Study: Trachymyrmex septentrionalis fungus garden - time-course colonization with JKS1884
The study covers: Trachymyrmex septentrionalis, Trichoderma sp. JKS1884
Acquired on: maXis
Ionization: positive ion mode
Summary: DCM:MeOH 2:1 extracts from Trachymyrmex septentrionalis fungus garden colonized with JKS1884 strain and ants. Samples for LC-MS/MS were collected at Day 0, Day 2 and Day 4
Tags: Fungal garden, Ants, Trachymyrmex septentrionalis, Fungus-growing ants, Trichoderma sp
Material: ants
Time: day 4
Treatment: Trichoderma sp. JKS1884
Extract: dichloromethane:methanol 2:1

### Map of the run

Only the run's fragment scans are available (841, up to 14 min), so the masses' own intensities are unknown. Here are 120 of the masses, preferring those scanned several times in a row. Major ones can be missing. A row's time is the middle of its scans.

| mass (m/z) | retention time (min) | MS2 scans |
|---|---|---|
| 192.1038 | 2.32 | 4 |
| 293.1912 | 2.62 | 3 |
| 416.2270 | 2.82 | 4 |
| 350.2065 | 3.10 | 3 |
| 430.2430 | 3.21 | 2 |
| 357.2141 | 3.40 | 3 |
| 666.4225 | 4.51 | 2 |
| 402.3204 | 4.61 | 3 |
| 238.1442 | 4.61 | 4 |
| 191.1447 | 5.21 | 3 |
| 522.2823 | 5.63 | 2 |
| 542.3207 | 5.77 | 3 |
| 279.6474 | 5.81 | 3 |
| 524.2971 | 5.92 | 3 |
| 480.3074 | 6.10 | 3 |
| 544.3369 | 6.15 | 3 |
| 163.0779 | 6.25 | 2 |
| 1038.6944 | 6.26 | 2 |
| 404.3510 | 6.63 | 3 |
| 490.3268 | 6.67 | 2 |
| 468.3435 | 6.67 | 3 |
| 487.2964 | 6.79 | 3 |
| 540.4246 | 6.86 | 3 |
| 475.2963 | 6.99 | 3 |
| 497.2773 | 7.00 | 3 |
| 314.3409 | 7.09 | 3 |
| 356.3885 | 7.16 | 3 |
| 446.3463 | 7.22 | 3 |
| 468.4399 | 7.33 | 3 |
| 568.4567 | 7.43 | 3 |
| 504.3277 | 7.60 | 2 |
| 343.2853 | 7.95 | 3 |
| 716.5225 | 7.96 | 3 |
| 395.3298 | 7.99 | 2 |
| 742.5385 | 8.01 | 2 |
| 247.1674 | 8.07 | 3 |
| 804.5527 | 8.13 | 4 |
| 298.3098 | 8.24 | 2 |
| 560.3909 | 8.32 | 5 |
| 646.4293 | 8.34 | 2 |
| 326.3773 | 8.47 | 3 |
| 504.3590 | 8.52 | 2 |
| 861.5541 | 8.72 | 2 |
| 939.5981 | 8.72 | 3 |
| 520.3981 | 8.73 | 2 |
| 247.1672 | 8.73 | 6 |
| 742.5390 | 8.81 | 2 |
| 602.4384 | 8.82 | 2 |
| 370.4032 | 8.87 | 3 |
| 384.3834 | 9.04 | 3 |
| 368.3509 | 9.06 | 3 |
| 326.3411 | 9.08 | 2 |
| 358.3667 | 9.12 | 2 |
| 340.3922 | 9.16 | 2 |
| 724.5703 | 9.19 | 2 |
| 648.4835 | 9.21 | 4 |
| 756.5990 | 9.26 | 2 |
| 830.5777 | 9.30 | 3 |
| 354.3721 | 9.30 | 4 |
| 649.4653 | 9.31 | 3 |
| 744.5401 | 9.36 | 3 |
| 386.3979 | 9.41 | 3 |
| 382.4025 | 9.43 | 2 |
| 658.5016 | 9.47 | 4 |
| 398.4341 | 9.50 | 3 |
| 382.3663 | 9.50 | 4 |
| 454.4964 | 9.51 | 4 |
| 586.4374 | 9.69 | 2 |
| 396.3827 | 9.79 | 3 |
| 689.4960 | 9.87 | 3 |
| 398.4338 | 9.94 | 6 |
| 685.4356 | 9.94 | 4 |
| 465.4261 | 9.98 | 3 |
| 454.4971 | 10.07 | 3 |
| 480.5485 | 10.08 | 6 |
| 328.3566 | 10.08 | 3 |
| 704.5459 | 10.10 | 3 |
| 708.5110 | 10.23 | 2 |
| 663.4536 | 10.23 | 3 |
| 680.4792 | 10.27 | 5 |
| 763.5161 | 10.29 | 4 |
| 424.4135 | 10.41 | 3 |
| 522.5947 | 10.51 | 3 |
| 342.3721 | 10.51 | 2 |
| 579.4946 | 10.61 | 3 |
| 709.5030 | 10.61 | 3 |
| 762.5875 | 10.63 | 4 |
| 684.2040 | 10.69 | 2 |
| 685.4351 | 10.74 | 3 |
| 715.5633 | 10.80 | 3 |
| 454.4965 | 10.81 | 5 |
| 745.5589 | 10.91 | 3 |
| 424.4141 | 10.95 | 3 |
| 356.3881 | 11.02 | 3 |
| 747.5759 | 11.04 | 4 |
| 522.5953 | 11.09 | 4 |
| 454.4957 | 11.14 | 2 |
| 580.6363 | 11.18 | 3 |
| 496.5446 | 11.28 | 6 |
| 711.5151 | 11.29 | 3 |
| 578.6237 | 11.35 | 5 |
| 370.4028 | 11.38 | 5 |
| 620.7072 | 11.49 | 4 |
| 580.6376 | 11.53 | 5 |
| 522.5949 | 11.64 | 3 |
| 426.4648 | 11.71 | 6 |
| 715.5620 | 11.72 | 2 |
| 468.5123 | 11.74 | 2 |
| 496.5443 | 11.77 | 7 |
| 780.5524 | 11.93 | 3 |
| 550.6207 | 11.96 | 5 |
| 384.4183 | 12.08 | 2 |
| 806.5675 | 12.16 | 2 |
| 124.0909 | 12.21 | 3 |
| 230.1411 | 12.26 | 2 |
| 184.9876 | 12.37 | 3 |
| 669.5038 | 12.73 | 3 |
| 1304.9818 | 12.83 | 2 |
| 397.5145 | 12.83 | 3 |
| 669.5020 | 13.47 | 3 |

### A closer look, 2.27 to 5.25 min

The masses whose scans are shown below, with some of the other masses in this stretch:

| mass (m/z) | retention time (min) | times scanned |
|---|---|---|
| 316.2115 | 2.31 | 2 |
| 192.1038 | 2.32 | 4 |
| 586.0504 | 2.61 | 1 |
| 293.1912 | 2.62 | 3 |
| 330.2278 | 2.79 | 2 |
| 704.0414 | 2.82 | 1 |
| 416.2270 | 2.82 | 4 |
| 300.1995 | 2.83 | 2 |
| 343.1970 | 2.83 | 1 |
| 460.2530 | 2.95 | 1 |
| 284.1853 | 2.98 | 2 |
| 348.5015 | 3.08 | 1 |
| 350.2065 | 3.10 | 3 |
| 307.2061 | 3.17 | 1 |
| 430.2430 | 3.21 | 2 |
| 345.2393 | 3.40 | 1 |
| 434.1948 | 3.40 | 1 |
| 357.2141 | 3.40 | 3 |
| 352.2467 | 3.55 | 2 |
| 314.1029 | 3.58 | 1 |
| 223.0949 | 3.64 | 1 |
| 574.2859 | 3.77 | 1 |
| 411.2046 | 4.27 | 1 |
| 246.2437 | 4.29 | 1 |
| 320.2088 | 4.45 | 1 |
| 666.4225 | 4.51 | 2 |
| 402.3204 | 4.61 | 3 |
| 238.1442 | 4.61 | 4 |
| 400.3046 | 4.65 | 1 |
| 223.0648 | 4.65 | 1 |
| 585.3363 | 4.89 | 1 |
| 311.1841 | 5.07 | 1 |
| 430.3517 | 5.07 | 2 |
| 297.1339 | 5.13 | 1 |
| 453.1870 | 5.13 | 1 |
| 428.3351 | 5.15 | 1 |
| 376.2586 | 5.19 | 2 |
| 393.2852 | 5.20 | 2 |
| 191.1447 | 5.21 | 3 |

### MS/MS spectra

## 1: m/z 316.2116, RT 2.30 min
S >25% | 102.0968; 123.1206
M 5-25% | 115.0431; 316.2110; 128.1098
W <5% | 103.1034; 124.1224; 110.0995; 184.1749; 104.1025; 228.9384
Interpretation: Tentative composition C16H30NO5+. A better scan would help confirm this. Some main peaks are unassigned, so the spectrum may be mixed.

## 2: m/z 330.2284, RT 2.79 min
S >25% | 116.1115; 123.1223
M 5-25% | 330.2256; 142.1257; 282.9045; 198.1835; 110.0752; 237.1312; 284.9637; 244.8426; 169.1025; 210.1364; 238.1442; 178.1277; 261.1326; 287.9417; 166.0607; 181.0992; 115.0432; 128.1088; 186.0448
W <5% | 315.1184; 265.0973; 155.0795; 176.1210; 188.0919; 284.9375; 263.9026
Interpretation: Ion formula C17H32NO5+; adduct and structure open. A better scan would help confirm this. Some main peaks are unassigned, so the spectrum may be mixed.

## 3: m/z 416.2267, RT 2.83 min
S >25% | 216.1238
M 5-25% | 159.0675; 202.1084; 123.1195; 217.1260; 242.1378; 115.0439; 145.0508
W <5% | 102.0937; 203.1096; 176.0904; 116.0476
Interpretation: Likely formula C20H33NO8 ([M+H]+, ion C20H34NO8+). A better scan would help confirm this. Confidence 0.88.
Fragment ions: 145.0508 C6H9O4+; 202.1084 C9H16NO4+; 216.1238 C10H18NO4+

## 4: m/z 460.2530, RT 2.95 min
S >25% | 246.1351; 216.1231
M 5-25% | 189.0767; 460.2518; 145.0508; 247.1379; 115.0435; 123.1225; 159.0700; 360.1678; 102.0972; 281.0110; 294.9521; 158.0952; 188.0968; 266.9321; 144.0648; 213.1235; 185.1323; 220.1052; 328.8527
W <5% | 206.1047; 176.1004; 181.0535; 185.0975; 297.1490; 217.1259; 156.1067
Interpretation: Likely formula C22H37NO9 ([M+H]+, ion C22H38NO9+). A better scan would help confirm this. Confidence 0.81.
Fragment ions: 145.0508 C6H9O4+; 185.0975 C13H13O+; 185.1323 C14H17+; 189.0767 C8H13O5+; 206.1047 C8H16NO5+; 216.1231 C10H18NO4+; 246.1351 C11H20NO5+; 297.1490 C19H21O3+; 360.1678 C16H26NO8+; 460.2518 C22H38NO9+ precursor
Candidates for C22H37NO9 [M+H]+, with the chance of each: COC(=O)CCC(=O)OC1CC(C)(C)N(CCOC(=O)CCC(=O)OCCO)C(C)(C)C1 (in silico): 0.15; other: 0.85

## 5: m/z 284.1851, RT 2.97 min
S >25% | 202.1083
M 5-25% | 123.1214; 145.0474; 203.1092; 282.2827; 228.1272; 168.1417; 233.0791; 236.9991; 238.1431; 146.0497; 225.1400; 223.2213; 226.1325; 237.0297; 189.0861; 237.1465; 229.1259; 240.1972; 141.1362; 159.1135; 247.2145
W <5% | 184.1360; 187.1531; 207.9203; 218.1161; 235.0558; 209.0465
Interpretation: Ion formula C15H26NO4+; adduct and structure open. Confidence 0.92.
Fragment ions: 202.1083 C9H16NO4+ loss of C6H10; 240.1972 C14H26NO2+ loss of CO2

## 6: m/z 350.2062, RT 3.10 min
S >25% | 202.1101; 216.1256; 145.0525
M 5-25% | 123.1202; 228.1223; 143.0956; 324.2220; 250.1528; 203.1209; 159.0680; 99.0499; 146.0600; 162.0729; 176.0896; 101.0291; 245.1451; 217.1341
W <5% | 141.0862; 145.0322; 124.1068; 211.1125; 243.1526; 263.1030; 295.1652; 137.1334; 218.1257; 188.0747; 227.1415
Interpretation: Tentative composition C18H28N3O4+. A better scan would help confirm this. Confidence 0.72.
Fragment ions: 145.0525 C9H7NO+•; 146.0600 C9H8NO+; 202.1101 C12H14N2O+•; 211.1125 C15H15O+; 216.1256 C10H18NO4+; 217.1341 C13H17N2O+; 263.1030 C13H15N2O4+ loss of C5H13N
Candidates for C18H27N3O4 [M+H]+, with the chance of each: Ala-Phe-Leu, CC(C)CC(NC(=O)C(Cc1ccccc1)NC(=O)C(C)N)C(=O)O: 0.09; Ala-Phe-Ile, CCC(C)C(NC(=O)C(Cc1ccccc1)NC(=O)C(C)N)C(=O)O: 0.05; other: 0.86

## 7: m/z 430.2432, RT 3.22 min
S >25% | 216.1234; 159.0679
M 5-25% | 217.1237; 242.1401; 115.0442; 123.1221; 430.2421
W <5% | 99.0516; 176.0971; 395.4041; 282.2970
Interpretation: Likely COC(=O)CCC(=O)OCCN1C(C)(C)CC(OC(=O)CCC(=O)OC)CC1(C)C (C21H35NO8, [M+H]+). Confidence 0.76. Likely class: Carboxylic acids and derivatives.
Fragment ions: 159.0679 C10H9NO+•; 216.1234 C10H18NO4+; 242.1401 C12H20NO4+; 430.2421 C21H36NO8+ precursor
Candidates for C21H35NO8 [M+H]+, with the chance of each: COC(=O)CCC(=O)OCCN1C(C)(C)CC(OC(=O)CCC(=O)OC)CC1(C)C: 0.76; other: 0.24

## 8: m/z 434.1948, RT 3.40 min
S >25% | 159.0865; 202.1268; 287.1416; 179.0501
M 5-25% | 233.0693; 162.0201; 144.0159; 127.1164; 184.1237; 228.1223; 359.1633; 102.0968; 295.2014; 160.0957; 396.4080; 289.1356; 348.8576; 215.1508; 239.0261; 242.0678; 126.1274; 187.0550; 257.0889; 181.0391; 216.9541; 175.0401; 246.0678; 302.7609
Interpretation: Likely formula C18H31N3O7S ([M+H]+, ion C18H32N3O7S+). A better scan would help confirm this. Confidence 0.92.
Fragment ions: 126.1274 C8H16N+; 175.0401 C10H7O3+; 202.1268 C10H20NOS+; 233.0693 C12H11NO4+•; 242.0678 C10H12NO6+; 287.1416 C16H19N2O3+; 295.2014 C16H27N2O3+; 359.1633 C16H27N2O5S+ loss of C2H5NO2
Candidates for C18H31N3O7S [M+H]+, with the chance of each: CCCCCC(=O)CCSCC(NC(=O)CCC(N)C(=O)O)C(=O)NCC(=O)O (in silico): 0.18; other: 0.82

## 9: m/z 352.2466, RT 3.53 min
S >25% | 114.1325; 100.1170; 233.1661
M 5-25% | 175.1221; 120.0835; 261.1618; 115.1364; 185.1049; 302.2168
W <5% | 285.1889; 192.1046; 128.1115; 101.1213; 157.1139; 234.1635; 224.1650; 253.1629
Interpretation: Tentative composition C20H34NO4+. A better scan would help confirm this. Some main peaks are unassigned, so the spectrum may be mixed.

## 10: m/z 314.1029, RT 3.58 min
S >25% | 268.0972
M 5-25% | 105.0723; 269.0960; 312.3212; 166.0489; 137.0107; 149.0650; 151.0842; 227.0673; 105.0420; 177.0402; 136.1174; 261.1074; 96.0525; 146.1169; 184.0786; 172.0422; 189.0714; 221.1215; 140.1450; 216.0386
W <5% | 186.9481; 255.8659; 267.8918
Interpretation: Likely formula C17H15NO5 ([M+H]+, ion C17H16NO5+). A better scan would help confirm this. Confidence 0.89.
Fragment ions: 189.0714 C15H9+; 268.0972 C16H14NO3+ loss of CH2O2
Candidates for C17H15NO5 [M+H]+, with the chance of each: O=C(O)C(Cc1ccccc1)N1Cc2c(O)cc(O)cc2C1=O (in silico): 0.16; other: 0.84

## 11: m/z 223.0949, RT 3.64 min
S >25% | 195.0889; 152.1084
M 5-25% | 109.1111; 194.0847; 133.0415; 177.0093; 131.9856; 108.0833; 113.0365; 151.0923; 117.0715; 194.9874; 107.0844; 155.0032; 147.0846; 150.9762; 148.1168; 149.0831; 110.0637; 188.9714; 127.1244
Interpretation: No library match. No formula scored well.

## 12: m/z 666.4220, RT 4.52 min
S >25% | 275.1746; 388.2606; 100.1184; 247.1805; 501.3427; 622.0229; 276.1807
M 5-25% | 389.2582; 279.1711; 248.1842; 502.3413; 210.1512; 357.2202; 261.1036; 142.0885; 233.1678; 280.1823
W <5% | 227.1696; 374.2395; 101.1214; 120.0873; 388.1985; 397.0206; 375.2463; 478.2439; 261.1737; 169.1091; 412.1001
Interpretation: Likely formula C37H55N5O6 ([M+H]+, ion C37H56N5O6+). Confidence 0.79.
Fragment ions: 210.1512 C12H20NO2+; 261.1036 C17H13N2O+; 279.1711 C15H23N2O3+; 280.1823 C18H22N3+; 357.2202 C21H29N2O3+; 374.2395 C16H32N5O5+; 388.2606 C22H34N3O3+; 501.3427 C28H45N4O4+; 502.3413 C27H44N5O4+

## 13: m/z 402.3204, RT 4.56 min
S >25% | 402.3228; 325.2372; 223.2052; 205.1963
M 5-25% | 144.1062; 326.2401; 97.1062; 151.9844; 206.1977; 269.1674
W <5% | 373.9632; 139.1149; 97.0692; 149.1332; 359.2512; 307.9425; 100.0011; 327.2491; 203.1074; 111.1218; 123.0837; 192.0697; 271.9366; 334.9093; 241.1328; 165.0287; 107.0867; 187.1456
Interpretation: Tentative composition C22H44NO5+. Confidence 0.75.
Fragment ions: 107.0867 C8H11+; 149.1332 C11H17+; 203.1074 C13H15O2+; 205.1963 C15H25+; 325.2372 C19H33O4+; 402.3228 C22H44NO5+ precursor

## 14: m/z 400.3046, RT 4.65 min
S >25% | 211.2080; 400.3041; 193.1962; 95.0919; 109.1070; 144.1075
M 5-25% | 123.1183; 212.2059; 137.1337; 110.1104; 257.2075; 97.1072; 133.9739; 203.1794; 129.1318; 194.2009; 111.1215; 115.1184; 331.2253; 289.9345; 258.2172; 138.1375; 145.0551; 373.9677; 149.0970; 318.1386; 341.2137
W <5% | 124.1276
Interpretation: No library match. No formula scored well. Small ions: 137.1337 C10H17+, 123.1183 C9H15+.

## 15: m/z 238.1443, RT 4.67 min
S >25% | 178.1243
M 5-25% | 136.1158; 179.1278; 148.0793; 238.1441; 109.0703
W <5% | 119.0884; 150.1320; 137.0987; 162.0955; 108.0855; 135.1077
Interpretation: Likely formula C13H19NO3 ([M+H]+, ion C13H20NO3+). A better scan would help confirm this. Confidence 0.81.
Fragment ions: 178.1243 C11H16NO+ loss of C2H4O2; 238.1441 C13H20NO3+ precursor

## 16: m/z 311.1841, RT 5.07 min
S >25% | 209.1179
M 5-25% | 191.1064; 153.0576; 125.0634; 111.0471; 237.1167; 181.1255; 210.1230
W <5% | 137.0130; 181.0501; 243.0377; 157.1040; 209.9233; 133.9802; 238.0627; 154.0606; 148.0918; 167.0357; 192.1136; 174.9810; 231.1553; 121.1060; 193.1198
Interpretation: Tentative composition C17H27O5+. The call may need more than this one scan. Confidence 0.65.
Fragment ions: 181.0501 C9H9O4+; 191.1064 C12H15O2+; 209.1179 C12H17O3+

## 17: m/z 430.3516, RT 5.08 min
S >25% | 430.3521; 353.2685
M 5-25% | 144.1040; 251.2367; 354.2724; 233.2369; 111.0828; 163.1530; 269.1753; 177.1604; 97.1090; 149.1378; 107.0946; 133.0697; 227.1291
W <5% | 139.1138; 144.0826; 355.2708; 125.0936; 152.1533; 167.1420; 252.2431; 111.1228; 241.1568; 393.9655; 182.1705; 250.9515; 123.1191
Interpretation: Tentative composition C24H48NO5+.

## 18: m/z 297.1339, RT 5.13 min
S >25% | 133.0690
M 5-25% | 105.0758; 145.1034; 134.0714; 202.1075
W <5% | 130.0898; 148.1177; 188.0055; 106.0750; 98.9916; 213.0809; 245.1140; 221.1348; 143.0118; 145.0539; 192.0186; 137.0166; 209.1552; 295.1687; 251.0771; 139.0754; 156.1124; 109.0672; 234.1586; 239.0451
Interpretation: Ion formula C15H21O6+; adduct and structure open. A better scan would help confirm this. Some main peaks are unassigned, so the spectrum may be mixed.

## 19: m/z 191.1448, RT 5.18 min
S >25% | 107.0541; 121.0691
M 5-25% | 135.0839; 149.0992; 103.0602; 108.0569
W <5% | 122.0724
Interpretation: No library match. Candidate ion formulas, none certain: C10H23OS+ 0.22. Losses from the precursor: C4H8 to 135.0839.

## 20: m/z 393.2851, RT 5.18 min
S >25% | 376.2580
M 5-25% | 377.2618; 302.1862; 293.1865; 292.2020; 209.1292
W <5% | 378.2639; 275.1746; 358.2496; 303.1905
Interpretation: Ion formula C21H37N4O3+; adduct and structure open. This ion alone may not settle the call.

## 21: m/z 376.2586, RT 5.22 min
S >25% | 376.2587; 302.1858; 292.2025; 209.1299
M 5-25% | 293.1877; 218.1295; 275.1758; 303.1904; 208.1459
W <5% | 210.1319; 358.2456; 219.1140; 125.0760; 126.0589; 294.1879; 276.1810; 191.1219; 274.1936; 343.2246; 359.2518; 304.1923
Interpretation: Ion formula C21H34N3O3+; adduct and structure open. Confidence 0.94.
Fragment ions: 208.1459 C11H18N3O+; 209.1299 C11H17N2O2+; 218.1295 C12H16N3O+; 219.1140 C12H15N2O2+; 275.1758 C16H23N2O2+; 292.2025 C16H26N3O2+ loss of C5H8O; 293.1877 C16H25N2O3+ loss of C5H9N; 294.1879 C20H24NO+; 302.1858 C17H24N3O2+ loss of C4H10O; 376.2587 C21H34N3O3+ precursor

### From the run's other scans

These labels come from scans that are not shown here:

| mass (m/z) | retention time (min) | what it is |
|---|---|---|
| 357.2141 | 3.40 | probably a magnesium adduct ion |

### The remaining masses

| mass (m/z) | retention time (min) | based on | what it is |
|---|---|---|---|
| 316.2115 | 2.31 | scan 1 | tentatively C16H30NO5+ (the spectrum may be mixed) |
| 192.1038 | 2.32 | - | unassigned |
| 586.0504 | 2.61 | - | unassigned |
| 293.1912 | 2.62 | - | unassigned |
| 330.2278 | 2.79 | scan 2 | probably C17H32NO5+ (the spectrum may be mixed) |
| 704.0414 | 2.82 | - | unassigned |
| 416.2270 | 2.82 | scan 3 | probably C20H33NO8 [M+H]+ |
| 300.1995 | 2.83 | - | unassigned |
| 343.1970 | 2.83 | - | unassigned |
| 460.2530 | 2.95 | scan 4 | probably C22H37NO9 [M+H]+ |
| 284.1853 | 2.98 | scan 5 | C15H26NO4+ |
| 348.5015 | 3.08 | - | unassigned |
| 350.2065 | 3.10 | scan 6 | tentatively C18H28N3O4+ |
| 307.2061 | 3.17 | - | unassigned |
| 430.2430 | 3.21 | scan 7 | likely COC(=O)CCC(=O)OCCN1C(C)(C)CC(OC(=O)CCC(=O)OC)CC1(C)C, C21H35NO8 [M+H]+, usually a lab contaminant |
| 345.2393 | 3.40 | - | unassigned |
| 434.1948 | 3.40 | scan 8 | probably C18H31N3O7S [M+H]+ |
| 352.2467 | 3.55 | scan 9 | tentatively C20H34NO4+ (the spectrum may be mixed) |
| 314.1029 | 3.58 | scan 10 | probably C17H15NO5 [M+H]+ |
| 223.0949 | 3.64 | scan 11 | unassigned |
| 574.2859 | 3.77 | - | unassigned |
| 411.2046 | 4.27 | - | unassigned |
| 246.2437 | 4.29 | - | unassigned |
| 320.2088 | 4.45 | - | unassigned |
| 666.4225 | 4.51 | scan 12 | probably C37H55N5O6 [M+H]+ |
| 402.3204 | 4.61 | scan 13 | tentatively C22H44NO5+ |
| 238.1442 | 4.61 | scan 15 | probably C13H19NO3 [M+H]+ |
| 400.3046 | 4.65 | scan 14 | unassigned |
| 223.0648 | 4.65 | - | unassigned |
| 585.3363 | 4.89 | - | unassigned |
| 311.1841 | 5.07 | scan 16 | tentatively C17H27O5+ |
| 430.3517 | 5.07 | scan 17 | tentatively C24H48NO5+ |
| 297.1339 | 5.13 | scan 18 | probably C15H21O6+ (the spectrum may be mixed) |
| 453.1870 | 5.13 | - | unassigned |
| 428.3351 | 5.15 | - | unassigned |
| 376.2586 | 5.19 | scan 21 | C21H34N3O3+ |
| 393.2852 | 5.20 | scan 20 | probably C21H37N4O3+ |
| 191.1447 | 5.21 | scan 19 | unassigned |